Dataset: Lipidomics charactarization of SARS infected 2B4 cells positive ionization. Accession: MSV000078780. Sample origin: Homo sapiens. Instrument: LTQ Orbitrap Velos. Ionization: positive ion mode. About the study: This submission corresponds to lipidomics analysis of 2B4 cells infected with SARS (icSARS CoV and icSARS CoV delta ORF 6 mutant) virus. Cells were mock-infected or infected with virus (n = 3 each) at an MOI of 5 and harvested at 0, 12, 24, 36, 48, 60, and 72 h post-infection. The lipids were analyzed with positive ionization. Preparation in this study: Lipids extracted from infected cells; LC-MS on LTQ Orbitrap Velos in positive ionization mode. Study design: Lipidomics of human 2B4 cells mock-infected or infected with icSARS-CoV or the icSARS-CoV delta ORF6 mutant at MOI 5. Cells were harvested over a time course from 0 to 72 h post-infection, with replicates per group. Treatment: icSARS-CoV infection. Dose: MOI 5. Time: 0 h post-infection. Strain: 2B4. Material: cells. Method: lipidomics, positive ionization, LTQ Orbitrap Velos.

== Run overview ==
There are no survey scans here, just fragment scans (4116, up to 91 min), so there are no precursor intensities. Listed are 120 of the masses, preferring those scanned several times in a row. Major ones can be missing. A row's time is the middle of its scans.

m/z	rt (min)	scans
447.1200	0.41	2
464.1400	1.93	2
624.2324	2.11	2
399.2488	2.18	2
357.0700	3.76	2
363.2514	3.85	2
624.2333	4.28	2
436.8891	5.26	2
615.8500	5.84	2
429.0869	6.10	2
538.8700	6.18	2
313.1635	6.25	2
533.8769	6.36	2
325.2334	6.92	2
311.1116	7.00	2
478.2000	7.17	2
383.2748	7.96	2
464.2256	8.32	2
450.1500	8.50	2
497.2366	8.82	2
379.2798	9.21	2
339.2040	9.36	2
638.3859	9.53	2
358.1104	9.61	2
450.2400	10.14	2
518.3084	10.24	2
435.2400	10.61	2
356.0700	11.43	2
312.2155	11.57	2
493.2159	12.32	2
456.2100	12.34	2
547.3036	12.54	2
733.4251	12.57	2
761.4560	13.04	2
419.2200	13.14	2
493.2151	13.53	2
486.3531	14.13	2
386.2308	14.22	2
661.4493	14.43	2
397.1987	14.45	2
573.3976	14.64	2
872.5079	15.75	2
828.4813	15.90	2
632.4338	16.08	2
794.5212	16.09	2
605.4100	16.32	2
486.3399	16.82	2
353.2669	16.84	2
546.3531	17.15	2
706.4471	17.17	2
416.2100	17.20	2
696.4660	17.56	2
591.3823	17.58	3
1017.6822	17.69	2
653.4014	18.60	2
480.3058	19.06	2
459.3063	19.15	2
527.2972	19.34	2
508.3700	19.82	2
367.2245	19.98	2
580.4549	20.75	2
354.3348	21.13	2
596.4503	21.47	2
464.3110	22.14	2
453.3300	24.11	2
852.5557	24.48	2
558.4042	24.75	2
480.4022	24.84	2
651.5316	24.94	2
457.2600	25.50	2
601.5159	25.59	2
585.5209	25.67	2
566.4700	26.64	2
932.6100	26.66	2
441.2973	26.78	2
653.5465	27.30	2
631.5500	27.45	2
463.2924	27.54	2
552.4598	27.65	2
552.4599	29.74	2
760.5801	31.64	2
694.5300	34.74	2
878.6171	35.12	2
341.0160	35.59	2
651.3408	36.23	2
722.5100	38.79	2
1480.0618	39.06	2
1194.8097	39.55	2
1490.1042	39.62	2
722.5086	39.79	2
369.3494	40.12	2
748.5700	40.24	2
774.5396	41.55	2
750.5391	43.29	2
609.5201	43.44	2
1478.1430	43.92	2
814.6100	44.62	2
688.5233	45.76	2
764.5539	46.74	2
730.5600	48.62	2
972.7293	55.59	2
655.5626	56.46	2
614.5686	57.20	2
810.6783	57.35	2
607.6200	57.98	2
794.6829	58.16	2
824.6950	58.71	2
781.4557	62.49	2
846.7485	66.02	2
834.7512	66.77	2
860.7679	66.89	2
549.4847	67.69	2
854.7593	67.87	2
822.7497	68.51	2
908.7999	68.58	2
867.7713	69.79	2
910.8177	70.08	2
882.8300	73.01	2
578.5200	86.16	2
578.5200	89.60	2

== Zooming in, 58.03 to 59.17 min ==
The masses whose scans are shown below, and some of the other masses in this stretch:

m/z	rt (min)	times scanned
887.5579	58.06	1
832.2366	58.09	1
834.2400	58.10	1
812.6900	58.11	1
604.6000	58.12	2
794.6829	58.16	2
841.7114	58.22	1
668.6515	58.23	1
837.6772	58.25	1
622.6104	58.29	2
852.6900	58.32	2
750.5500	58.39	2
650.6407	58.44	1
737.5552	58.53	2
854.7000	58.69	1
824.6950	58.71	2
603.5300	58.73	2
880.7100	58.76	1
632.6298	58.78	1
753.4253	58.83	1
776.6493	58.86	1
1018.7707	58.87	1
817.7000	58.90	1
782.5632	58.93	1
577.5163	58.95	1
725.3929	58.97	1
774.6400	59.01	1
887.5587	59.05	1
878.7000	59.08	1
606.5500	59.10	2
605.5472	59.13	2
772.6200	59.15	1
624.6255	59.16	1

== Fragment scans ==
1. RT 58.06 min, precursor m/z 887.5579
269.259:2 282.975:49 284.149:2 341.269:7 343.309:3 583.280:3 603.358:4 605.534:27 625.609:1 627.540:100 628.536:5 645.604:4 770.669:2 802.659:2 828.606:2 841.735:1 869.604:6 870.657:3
Ion formula probably C47H84O13P+. A better scan would help confirm this.

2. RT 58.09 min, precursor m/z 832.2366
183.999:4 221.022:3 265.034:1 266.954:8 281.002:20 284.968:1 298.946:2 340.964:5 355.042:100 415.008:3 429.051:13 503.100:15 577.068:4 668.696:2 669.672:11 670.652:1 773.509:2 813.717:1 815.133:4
Likely siloxane background ion. A better scan would help confirm this.

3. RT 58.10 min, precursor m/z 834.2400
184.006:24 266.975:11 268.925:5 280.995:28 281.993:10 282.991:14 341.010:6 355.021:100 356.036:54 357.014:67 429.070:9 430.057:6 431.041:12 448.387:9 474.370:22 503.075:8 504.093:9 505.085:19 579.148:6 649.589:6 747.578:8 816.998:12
Likely siloxane background ion. A better scan would help confirm this.

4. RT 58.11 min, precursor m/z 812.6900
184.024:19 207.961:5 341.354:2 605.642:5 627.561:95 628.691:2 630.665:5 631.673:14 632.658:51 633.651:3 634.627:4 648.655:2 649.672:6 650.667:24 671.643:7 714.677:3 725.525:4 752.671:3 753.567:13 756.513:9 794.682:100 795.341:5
Ion formula probably C48H94NO8+. A better scan would help confirm this.

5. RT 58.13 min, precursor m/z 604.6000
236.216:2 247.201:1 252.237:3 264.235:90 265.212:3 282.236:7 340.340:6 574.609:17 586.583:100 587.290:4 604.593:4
Likely inorganic or metal-containing ion. A better scan would help confirm this.

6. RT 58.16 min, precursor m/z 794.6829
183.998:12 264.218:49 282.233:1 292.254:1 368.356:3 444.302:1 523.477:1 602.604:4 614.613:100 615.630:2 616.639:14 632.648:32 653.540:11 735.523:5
Composition C48H92NO7+; not identified further. A better scan would help confirm this.

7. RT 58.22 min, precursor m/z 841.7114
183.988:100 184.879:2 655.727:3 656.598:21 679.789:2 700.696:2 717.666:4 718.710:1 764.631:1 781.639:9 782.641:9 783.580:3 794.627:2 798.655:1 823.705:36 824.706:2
Ion formula probably C49H98N2O6P+.

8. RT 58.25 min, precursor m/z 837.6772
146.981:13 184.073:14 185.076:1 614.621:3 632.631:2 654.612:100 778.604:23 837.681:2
Likely the lipid SM 42:1;O2 (C47H95N2O6P, [M+Na]+).
Assigned peaks: m/z 837.681 C47H95N2NaO6P+ precursor; m/z 778.604 C44H86NNaO6P+ (C3H9N lost); m/z 654.612 C42H81NNaO2+; m/z 146.981 C2H5NaO4P+

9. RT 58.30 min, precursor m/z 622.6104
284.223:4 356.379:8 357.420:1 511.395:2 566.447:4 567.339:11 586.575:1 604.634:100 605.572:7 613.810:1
Composition C40H80NO3+; not identified further. A better scan would help confirm this. Some main peaks are unassigned, so the spectrum may be mixed.

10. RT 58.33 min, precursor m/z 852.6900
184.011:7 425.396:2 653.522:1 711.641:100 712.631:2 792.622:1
Ion formula probably C48H95NNaO9+. This ion alone may not settle the call.

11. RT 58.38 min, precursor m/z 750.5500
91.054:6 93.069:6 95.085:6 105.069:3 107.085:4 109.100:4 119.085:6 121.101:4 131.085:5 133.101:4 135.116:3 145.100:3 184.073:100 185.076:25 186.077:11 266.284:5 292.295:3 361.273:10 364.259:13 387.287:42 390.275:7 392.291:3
Small ions: 119.085 C9H11+, 95.085 C7H11+, 93.069 C7H9+, 91.054 C7H7+.

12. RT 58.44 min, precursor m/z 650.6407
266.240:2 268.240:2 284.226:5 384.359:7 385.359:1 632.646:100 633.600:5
Ion formula probably C42H84NO3+. A better scan would help confirm this. Some main peaks are unassigned, so the spectrum may be mixed.

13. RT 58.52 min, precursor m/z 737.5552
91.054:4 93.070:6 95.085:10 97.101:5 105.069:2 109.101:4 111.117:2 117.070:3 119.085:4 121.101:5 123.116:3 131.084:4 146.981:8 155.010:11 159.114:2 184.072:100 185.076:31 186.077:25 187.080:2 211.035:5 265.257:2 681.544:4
Likely the lipid SM 37:5;O2 (C42H77N2O6P, [M+H]+).
Assigned peaks: m/z 211.035 C6H12O6P+; m/z 184.072 C5H15NO4P+; m/z 155.010 C3H8O5P+; m/z 131.084 C10H11+; m/z 121.101 C9H13+; m/z 97.101 C7H13+; m/z 95.085 C7H11+; m/z 93.070 C7H9+

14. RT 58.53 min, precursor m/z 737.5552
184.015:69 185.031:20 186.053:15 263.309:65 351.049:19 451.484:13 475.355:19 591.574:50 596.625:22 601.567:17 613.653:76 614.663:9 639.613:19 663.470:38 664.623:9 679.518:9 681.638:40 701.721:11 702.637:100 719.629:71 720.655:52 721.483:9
Ion formula probably C42H78N2O6P+. A better scan would help confirm this. Some main peaks are unassigned, so the spectrum may be mixed.

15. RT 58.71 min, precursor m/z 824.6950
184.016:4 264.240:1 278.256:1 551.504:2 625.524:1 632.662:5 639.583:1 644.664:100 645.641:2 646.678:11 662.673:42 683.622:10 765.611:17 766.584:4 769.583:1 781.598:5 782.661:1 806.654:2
Ion formula probably C49H94NO8+. A better scan would help confirm this.

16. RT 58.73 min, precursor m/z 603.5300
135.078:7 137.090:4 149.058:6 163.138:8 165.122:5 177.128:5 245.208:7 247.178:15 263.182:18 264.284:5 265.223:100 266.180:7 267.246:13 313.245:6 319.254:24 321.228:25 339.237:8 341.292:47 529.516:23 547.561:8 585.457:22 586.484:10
Composition C39H71O4+; not identified further. A better scan would help confirm this.

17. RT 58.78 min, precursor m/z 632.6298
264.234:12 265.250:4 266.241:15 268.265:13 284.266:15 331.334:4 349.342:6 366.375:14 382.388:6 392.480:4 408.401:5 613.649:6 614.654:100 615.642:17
Composition C42H82NO2+; not identified further. A better scan would help confirm this.

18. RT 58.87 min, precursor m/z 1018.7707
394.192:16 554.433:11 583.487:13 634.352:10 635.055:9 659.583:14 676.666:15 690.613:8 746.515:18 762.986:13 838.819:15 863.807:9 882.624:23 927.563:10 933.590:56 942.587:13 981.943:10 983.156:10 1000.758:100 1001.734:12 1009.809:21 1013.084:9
Ion formula probably C56H108NO14+.

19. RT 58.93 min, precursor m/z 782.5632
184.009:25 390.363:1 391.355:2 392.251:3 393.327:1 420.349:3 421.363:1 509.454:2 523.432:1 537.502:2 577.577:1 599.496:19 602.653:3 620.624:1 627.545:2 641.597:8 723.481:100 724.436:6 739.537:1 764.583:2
Ion formula probably C42H82NNaO8P+.

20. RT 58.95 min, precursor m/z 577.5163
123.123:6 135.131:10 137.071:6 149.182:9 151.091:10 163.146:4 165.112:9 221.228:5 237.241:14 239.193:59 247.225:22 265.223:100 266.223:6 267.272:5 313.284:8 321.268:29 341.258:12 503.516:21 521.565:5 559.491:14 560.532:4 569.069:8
Precursor loses C2H2O3 to 503.516. Small ions: 137.071 C7H9N2O+.

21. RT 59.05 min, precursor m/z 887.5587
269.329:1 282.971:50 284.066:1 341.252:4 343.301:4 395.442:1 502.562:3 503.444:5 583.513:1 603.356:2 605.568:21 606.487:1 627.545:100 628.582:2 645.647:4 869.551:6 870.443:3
Tentatively the lipid PI 38:4 (C47H83O13P, [M+H]+). A better scan would help confirm this.
Assigned peaks: m/z 869.551 C47H82O12P+ (H2O lost); m/z 503.444 C33H59O3+

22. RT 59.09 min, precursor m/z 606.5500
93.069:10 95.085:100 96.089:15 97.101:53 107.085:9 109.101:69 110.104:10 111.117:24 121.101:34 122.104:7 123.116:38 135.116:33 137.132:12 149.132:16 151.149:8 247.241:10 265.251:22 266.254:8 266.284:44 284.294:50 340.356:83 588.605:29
Small ions: 149.132 C11H17+, 137.132 C10H17+, 135.116 C10H15+, 123.116 C9H15+, 121.101 C9H13+, 111.117 C8H15+, 109.101 C8H13+, 107.085 C8H11+, 97.101 C7H13+, 95.085 C7H11+, 93.069 C7H9+.

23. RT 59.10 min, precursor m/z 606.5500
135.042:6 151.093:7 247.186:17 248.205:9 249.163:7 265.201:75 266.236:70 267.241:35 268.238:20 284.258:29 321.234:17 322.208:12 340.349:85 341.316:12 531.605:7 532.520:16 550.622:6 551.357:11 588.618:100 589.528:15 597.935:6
Composition C39H73O4+; not identified further. The selected precursor is its M+1 isotope peak.

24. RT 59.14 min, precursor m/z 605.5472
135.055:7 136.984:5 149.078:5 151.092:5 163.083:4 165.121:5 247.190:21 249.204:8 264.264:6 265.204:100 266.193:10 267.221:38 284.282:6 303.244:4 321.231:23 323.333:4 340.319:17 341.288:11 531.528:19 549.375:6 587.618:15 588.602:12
Composition C39H73O4+; not identified further. A better scan would help confirm this.

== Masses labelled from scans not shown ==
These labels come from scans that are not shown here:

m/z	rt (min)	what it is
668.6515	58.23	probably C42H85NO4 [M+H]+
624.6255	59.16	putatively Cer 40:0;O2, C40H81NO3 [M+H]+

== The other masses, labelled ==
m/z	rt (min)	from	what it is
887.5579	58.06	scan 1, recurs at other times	tentatively C47H84O13P+ (perhaps background, or a peak's tail)
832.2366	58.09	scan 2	probably a siloxane background ion
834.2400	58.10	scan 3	probably a siloxane background ion
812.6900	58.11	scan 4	tentatively C48H94NO8+
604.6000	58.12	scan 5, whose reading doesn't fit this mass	no label
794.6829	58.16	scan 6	probably C48H92NO7+
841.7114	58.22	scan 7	tentatively C49H98N2O6P+
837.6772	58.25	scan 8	likely SM 42:1;O2, C47H95N2O6P [M+Na]+
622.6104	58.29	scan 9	probably C40H80NO3+ (the spectrum may be mixed)
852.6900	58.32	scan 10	tentatively C48H95NNaO9+
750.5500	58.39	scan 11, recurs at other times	no label (perhaps background, or a peak's tail)
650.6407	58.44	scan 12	tentatively C42H84NO3+ (the spectrum may be mixed)
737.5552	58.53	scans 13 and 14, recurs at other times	likely SM 37:5;O2, C42H77N2O6P [M+H]+ (perhaps background, or a peak's tail)
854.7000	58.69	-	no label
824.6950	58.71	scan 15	tentatively C49H94NO8+
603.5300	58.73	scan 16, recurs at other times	probably C39H71O4+ (perhaps background, or a peak's tail)
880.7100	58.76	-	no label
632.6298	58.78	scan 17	probably C42H82NO2+
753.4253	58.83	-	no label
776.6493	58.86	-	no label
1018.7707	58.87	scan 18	tentatively C56H108NO14+
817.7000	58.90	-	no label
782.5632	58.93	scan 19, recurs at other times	tentatively C42H82NNaO8P+ (perhaps background, or a peak's tail)
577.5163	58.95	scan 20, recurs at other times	no label (perhaps background, or a peak's tail)
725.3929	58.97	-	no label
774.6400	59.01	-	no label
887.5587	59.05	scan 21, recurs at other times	tentatively PI 38:4, C47H83O13P [M+H]+ (perhaps background, or a peak's tail)
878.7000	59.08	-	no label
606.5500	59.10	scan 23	perhaps an isotope peak of C39H73O4+
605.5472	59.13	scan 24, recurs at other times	probably C39H73O4+ (perhaps background, or a peak's tail)
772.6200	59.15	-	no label